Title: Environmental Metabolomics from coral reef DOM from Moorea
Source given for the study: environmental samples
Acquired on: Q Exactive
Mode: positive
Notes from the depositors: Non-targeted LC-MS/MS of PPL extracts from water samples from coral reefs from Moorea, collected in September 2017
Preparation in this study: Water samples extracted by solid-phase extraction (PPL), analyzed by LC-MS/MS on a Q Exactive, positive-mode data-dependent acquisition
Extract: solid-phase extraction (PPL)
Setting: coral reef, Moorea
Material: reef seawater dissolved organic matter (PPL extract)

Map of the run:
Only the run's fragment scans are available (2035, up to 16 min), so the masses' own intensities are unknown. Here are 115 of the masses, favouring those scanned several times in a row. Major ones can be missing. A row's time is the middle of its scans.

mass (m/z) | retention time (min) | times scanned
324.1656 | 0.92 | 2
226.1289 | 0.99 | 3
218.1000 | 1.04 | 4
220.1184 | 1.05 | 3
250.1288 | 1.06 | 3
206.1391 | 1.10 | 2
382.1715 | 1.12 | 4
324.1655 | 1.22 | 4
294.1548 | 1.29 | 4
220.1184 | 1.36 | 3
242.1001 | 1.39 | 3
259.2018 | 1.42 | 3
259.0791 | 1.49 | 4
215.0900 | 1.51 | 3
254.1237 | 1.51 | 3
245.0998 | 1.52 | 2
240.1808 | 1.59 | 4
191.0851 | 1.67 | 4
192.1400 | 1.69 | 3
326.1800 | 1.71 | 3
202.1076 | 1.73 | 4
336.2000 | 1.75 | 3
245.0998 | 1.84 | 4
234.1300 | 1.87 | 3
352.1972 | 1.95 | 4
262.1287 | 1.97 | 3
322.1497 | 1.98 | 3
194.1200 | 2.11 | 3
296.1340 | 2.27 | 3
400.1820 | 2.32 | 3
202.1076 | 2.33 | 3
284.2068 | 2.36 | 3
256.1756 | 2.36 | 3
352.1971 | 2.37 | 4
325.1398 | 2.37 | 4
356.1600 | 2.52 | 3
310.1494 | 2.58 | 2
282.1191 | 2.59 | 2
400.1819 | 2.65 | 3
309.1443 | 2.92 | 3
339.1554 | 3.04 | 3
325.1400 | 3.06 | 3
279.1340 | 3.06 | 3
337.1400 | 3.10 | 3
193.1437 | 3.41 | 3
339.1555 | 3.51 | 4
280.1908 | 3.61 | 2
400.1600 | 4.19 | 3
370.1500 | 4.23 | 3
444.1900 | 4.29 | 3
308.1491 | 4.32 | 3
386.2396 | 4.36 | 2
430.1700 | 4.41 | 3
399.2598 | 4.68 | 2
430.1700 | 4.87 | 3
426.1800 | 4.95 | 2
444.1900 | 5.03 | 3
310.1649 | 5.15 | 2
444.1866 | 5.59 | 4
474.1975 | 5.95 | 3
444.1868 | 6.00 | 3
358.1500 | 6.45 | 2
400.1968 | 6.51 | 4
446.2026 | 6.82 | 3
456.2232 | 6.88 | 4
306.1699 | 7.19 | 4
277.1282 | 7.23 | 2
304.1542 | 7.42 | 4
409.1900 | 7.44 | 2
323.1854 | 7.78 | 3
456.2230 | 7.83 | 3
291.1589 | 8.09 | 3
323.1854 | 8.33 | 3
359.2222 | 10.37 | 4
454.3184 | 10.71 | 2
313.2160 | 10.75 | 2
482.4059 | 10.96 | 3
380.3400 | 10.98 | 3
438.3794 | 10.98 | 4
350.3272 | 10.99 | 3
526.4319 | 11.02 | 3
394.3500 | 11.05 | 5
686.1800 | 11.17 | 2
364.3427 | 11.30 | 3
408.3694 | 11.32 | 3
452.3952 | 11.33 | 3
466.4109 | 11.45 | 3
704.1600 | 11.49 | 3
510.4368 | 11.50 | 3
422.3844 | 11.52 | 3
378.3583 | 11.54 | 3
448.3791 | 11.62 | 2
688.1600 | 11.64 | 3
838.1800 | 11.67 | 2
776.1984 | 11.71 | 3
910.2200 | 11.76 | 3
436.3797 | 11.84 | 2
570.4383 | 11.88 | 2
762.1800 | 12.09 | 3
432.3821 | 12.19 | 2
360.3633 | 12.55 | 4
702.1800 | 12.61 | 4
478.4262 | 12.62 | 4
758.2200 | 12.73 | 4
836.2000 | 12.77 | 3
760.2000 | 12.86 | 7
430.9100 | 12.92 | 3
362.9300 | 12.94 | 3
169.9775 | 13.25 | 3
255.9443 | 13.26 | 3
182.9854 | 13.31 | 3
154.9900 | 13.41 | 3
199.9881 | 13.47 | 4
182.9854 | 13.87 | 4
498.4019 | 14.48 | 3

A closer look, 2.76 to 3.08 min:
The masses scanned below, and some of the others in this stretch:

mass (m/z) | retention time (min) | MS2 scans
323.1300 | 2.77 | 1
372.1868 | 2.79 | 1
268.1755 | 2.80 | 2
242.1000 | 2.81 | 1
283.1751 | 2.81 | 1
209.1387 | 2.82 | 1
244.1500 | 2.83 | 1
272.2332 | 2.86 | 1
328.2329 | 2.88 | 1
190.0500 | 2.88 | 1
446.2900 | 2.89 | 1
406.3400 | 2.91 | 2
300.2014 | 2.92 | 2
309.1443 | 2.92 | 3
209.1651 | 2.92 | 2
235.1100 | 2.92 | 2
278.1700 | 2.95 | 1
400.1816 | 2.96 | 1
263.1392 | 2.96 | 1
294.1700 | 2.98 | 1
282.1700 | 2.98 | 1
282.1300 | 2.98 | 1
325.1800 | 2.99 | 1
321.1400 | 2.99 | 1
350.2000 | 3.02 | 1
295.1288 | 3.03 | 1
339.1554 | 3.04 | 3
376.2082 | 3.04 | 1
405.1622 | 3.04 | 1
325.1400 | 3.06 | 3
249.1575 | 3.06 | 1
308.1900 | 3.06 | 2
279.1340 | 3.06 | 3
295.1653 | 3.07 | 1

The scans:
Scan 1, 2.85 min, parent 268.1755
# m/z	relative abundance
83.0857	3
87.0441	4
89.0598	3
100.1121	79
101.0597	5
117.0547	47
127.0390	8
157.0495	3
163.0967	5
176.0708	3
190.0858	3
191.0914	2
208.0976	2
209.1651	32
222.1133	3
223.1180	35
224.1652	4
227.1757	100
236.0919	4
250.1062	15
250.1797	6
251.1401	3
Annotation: Tentative composition C11H26NO6+. This scan alone may not settle the call. Estimated probability 0.87.
Fragment ions: m/z 223.1180 C9H19O6+; m/z 163.0967 C7H15O4+; m/z 127.0390 C6H7O3+; m/z 117.0547 C5H9O3+; m/z 101.0597 C5H9O2+

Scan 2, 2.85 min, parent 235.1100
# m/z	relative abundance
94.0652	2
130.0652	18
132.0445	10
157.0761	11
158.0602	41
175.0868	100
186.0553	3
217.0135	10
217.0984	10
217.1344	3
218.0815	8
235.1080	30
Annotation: Likely formula C12H14N2O3 ([M+H]+, ion C12H15N2O3+). Estimated probability 0.87.
Fragment ions: m/z 235.1080 C12H15N2O3+ (precursor); m/z 218.0815 C12H12NO3+; m/z 175.0868 C10H11N2O+; m/z 158.0602 C10H8NO+; m/z 157.0761 C10H9N2+; m/z 132.0445 C8H6NO+; m/z 130.0652 C9H8N+

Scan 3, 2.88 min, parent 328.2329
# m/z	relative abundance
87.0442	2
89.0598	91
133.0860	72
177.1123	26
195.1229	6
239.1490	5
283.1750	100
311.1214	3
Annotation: [M+NH4]+ of C14H30O7; best candidate, uncertain: CCOCCOCCOCCOCCOCCOCCO. Estimated probability 0.63. Class: Organooxygen compounds.
Chance of each structure for C14H30O7 [M+NH4]+: CCOCCOCCOCCOCCOCCOCCO 0.63; other 0.37
Fragment ions: m/z 283.1750 C12H27O7+; m/z 239.1490 C10H23O6+; m/z 195.1229 C8H19O5+; m/z 177.1123 C8H17O4+; m/z 133.0860 C6H13O3+; m/z 89.0598 C4H9O2+

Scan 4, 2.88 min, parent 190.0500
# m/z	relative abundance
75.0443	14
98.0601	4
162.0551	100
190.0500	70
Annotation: Likely Kynurenic acid, O=C(O)c1cc(=O)c2ccccc2[nH]1 (C10H7NO3, [M+H]+). Estimated probability 0.78.
Chance of each structure for C10H7NO3 [M+H]+: Kynurenic acid, O=C(O)c1cc(=O)c2ccccc2[nH]1 0.78; 8-hydroxy-2-quinolinecarboxylic acid, O=C(O)c1ccc2cccc(O)c2n1 0.03; other 0.19
Fragment ions: m/z 190.0500 C10H8NO3+ (precursor); m/z 162.0551 C9H8NO2+

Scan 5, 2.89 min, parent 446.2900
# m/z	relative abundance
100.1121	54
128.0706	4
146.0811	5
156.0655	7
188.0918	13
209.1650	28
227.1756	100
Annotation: Low-mass fragments fit 156.0655 C7H10NO3+, 146.0811 C6H12NO3+, 100.1121 C6H14N+. Formula: undetermined. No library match.

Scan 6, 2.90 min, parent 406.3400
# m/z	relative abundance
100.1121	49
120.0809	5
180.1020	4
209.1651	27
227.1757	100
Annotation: Low-mass fragments fit 120.0809 C8H10N+, 100.1121 C6H14N+. Formula: undetermined. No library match.

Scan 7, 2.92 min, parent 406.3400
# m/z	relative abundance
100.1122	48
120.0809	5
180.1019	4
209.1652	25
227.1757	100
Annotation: Low-mass fragments fit 120.0809 C8H10N+, 100.1122 C6H14N+. Formula: undetermined. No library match.

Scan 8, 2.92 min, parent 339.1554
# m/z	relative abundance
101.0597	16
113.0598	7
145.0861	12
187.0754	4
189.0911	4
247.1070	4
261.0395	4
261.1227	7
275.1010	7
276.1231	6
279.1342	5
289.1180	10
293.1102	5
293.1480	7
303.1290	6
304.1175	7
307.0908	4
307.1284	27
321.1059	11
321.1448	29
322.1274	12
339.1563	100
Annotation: Ion formula C16H23N2O6+; adduct and structure open. Estimated probability 0.99.
Fragment ions: m/z 339.1563 C16H23N2O6+ (precursor); m/z 321.1448 C16H21N2O5+; m/z 307.1284 C15H19N2O5+; m/z 304.1175 C16H18NO5+; m/z 289.1180 C15H17N2O4+; m/z 279.1342 C14H19N2O4+; m/z 276.1231 C15H18NO4+; m/z 261.1227 C14H17N2O3+; m/z 247.1070 C13H15N2O3+; m/z 189.0911 C12H13O2+; m/z 187.0754 C12H11O2+; m/z 145.0861 C7H13O3+; m/z 113.0598 C6H9O2+; m/z 101.0597 C5H9O2+

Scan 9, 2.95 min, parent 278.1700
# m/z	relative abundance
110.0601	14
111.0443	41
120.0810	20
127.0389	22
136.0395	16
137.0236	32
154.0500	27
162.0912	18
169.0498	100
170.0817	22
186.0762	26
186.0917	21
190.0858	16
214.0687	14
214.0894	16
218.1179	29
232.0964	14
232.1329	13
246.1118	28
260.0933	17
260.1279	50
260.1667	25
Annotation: Low-mass fragments fit 120.0810 C8H10N+. Formula: undetermined. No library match.

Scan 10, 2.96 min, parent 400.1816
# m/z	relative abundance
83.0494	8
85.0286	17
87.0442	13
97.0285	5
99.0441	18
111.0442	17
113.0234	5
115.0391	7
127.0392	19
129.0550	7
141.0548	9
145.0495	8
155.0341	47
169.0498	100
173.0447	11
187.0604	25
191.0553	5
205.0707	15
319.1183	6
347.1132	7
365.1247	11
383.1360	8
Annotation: Likely formula C15H26O11 ([M+NH4]+, ion C15H30NO11+). Estimated probability 0.98. Class: Organooxygen compounds.
Fragment ions: m/z 205.0707 C8H13O6+; m/z 191.0553 C7H11O6+; m/z 187.0604 C8H11O5+; m/z 173.0447 C7H9O5+; m/z 169.0498 C8H9O4+; m/z 155.0341 C7H7O4+; m/z 145.0495 C6H9O4+; m/z 141.0548 C7H9O3+; m/z 129.0550 C6H9O3+; m/z 127.0392 C6H7O3+; m/z 115.0391 C5H7O3+; m/z 113.0234 C5H5O3+; m/z 111.0442 C6H7O2+; m/z 99.0441 C5H7O2+; m/z 97.0285 C5H5O2+; m/z 87.0442 C4H7O2+; m/z 85.0286 C4H5O2+; m/z 83.0494 C5H7O+

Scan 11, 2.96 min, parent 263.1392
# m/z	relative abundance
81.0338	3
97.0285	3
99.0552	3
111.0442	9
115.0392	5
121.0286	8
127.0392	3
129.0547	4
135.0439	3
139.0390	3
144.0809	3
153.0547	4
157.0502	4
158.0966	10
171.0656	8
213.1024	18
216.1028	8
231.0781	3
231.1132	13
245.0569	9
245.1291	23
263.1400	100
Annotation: Ion formula C14H19N2O3+; adduct and structure open. Estimated probability 1.00.
Fragment ions: m/z 263.1400 C14H19N2O3+ (precursor); m/z 245.1291 C14H17N2O2+; m/z 231.1132 C13H15N2O2+; m/z 216.1028 C13H14NO2+; m/z 213.1024 C13H13N2O+; m/z 158.0966 C11H12N+; m/z 153.0547 C8H9O3+; m/z 144.0809 C10H10N+; m/z 139.0390 C7H7O3+; m/z 135.0439 C8H7O2+; m/z 129.0547 C6H9O3+; m/z 127.0392 C6H7O3+; m/z 121.0286 C7H5O2+; m/z 115.0392 C5H7O3+; m/z 111.0442 C6H7O2+; m/z 99.0552 C4H7N2O+; m/z 97.0285 C5H5O2+; m/z 81.0338 C5H5O+

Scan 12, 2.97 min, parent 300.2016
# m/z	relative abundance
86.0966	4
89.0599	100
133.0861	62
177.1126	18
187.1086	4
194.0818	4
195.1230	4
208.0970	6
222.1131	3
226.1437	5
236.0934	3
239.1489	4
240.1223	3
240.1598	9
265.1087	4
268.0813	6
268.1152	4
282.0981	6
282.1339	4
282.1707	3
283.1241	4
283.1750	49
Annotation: Hexaethylene glycol, OCCOCCOCCOCCOCCOCCO; C12H26O7, [M+NH4]+. No standard was run. Estimated probability 0.92. Class: Organooxygen compounds.
Chance of each structure for C12H26O7 [M+NH4]+: Hexaethylene glycol, OCCOCCOCCOCCOCCOCCO 0.92; other 0.08
Fragment ions: m/z 283.1750 C12H27O7+; m/z 239.1489 C10H23O6+ (*OCCOCCOCCOCCOCCO); m/z 195.1230 C8H19O5+ (*OCCOCCOCCOCCO); m/z 133.0861 C6H13O3+ (*CCOCCOCCO); m/z 89.0599 C4H9O2+ (*CCOCCO)

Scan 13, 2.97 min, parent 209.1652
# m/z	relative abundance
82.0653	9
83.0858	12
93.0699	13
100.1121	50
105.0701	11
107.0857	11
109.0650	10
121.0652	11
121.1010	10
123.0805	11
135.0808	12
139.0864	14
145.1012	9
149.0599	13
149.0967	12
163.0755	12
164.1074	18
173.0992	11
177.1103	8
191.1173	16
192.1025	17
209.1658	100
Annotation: Ion formula C12H21N2O+; adduct and structure open. Estimated probability 0.96.
Fragment ions: m/z 209.1658 C12H21N2O+ (precursor); m/z 164.1074 C10H14NO+; m/z 149.0967 C10H13O+; m/z 145.1012 C11H13+; m/z 139.0864 C7H11N2O+; m/z 135.0808 C9H11O+; m/z 123.0805 C8H11O+; m/z 121.1010 C9H13+; m/z 121.0652 C8H9O+; m/z 109.0650 C7H9O+; m/z 107.0857 C8H11+; m/z 105.0701 C8H9+; m/z 100.1121 C6H14N+; m/z 93.0699 C7H9+; m/z 83.0858 C6H11+; m/z 82.0653 C5H8N+

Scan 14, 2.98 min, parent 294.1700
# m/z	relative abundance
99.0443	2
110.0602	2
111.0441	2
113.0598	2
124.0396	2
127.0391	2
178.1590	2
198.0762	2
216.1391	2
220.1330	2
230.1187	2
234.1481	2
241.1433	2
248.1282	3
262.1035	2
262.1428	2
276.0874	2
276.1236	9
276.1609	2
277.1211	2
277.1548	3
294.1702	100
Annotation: Tentative composition C16H24NO4+. Estimated probability 0.78.
Fragment ions: m/z 294.1702 C16H24NO4+ (precursor); m/z 248.1282 C14H18NO3+; m/z 241.1433 C13H21O4+; m/z 234.1481 C14H20NO2+; m/z 230.1187 C14H16NO2+; m/z 220.1330 C13H18NO2+; m/z 216.1391 C14H18NO+; m/z 198.0762 C9H12NO4+; m/z 178.1590 C12H20N+; m/z 127.0391 C6H7O3+; m/z 124.0396 C6H6NO2+; m/z 113.0598 C6H9O2+; m/z 111.0441 C6H7O2+; m/z 110.0602 C6H8NO+; m/z 99.0443 C5H7O2+

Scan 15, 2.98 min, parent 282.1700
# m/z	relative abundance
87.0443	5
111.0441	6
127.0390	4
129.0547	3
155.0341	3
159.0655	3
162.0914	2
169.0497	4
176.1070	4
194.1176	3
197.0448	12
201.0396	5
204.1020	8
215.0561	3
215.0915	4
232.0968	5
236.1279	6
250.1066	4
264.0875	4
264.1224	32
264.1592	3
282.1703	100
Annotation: Likely formula C15H23NO4 ([M+H]+, ion C15H24NO4+).

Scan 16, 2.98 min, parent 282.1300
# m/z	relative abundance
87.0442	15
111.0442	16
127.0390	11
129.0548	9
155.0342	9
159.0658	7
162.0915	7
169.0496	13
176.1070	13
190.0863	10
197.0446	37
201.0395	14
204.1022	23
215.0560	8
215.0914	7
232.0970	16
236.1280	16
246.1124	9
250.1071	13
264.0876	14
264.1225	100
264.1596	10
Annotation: Low-mass fragments fit 129.0548 C6H9O3+, 127.0390 C6H7O3+, 111.0442 C6H7O2+, 87.0442 C4H7O2+. Formula: undetermined. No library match.

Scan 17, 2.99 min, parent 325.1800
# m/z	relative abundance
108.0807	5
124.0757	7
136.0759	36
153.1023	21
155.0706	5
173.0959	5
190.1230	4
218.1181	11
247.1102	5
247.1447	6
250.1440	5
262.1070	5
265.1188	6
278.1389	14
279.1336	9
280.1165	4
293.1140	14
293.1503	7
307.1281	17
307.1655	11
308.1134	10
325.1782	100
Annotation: Low-mass fragments fit 155.0706 C8H11O3+, 153.1023 C8H13N2O+, 136.0759 C8H10NO+, 124.0757 C7H10NO+, 108.0807 C7H10N+. Formula: undetermined. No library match.

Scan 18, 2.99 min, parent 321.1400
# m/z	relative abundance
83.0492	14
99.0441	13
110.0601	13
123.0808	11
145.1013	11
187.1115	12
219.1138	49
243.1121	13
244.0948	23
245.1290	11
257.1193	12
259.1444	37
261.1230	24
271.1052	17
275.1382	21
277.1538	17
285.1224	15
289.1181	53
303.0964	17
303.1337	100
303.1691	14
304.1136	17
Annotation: Likely metal adduct ion. Estimated probability 0.56.

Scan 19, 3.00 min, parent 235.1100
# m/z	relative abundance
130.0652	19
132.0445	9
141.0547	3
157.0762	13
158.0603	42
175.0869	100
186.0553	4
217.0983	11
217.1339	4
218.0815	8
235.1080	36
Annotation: Likely formula C12H14N2O3 ([M+H]+, ion C12H15N2O3+). Estimated probability 0.87.
Fragment ions: m/z 235.1080 C12H15N2O3+ (precursor); m/z 218.0815 C12H12NO3+; m/z 217.0983 C12H13N2O2+; m/z 175.0869 C10H11N2O+; m/z 158.0603 C10H8NO+; m/z 157.0762 C10H9N2+; m/z 132.0445 C8H6NO+; m/z 130.0652 C9H8N+

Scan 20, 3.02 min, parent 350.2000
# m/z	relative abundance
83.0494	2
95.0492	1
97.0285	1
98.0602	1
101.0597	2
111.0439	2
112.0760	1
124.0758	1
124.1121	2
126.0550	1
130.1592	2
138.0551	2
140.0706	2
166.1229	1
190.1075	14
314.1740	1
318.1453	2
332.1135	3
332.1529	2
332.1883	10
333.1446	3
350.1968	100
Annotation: Neutral losses: H2O to 332.1883. Low-mass fragments fit 166.1229 C10H16NO+, 140.0706 C7H10NO2+, 138.0551 C7H8NO2+, 130.1592 C8H20N+, 126.0550 C6H8NO2+, 124.1121 C8H14N+, 124.0758 C7H10NO+, 112.0760 C6H10NO+, 111.0439 C6H7O2+, 101.0597 C5H9O2+, 98.0602 C5H8NO+, 97.0285 C5H5O2+, 95.0492 C6H7O+, 83.0494 C5H7O+. Tentative formulas, best first: C16H32NO5S+, score 0.41. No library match.

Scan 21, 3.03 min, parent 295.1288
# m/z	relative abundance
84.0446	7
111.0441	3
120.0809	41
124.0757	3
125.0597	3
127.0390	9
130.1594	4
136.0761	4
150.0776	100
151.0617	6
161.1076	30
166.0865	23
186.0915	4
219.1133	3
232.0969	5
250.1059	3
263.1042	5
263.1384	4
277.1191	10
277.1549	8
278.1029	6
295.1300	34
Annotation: Likely Glutamylphenylalanine, NC(CCC(=O)NC(Cc1ccccc1)C(=O)O)C(=O)O (C14H18N2O5, [M+H]+).

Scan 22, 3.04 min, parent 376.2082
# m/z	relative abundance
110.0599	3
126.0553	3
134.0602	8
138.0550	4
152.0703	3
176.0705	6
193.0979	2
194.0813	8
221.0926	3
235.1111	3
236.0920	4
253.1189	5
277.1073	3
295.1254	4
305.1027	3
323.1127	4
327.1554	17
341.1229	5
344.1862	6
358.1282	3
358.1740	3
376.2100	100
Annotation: Low-mass fragments fit 138.0550 C7H8NO2+, 126.0553 C6H8NO2+, 110.0599 C6H8NO+. Tentative formulas, best first: C16H30N3O7+, score 0.50. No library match.

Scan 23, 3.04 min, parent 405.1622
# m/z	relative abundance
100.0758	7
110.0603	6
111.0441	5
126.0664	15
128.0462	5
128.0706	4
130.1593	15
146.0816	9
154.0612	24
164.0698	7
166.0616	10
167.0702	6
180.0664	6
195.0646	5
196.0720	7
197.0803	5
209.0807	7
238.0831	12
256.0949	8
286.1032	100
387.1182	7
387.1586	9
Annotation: Low-mass fragments fit 154.0612 C6H8N3O2+, 146.0816 C6H12NO3+, 130.1593 C8H20N+, 126.0664 C5H8N3O+, 111.0441 C6H7O2+, 110.0603 C6H8NO+, 100.0758 C5H10NO+. Tentative formulas, best first: C15H25N4O9+, score 0.44. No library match.

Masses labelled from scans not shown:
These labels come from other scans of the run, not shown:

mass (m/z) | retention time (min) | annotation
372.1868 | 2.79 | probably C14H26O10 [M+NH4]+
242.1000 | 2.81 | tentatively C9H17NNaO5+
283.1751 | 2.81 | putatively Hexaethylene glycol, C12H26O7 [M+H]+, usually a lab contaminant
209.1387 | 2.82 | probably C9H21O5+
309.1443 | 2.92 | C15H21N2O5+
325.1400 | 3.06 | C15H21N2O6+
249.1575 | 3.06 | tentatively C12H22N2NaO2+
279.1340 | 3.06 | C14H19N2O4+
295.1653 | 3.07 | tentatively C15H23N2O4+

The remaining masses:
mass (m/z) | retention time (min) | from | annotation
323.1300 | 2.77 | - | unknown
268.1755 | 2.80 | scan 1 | tentatively C11H26NO6+
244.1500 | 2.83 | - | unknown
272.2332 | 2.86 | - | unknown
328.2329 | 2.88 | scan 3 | tentatively CCOCCOCCOCCOCCOCCOCCO, C14H30O7 [M+NH4]+, usually a lab contaminant
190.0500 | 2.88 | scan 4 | likely Kynurenic acid, C10H7NO3 [M+H]+
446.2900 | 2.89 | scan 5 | unknown
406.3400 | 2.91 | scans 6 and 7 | unknown
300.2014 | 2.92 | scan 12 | Hexaethylene glycol, C12H26O7 [M+NH4]+, usually a lab contaminant
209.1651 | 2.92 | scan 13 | C12H21N2O+
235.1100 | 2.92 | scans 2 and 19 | probably C12H14N2O3 [M+H]+
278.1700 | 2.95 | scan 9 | unknown
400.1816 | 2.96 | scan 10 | probably C15H26O11 [M+NH4]+
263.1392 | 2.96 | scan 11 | C14H19N2O3+
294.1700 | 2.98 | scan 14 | tentatively C16H24NO4+
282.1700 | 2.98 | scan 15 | probably C15H23NO4 [M+H]+
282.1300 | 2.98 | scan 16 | unknown
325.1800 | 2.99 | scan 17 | unknown
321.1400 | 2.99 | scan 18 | probably a metal adduct ion
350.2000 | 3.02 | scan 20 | unknown
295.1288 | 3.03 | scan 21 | likely Glutamylphenylalanine, C14H18N2O5 [M+H]+
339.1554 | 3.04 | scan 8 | C16H23N2O6+
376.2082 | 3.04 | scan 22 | unknown
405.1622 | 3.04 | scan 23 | unknown
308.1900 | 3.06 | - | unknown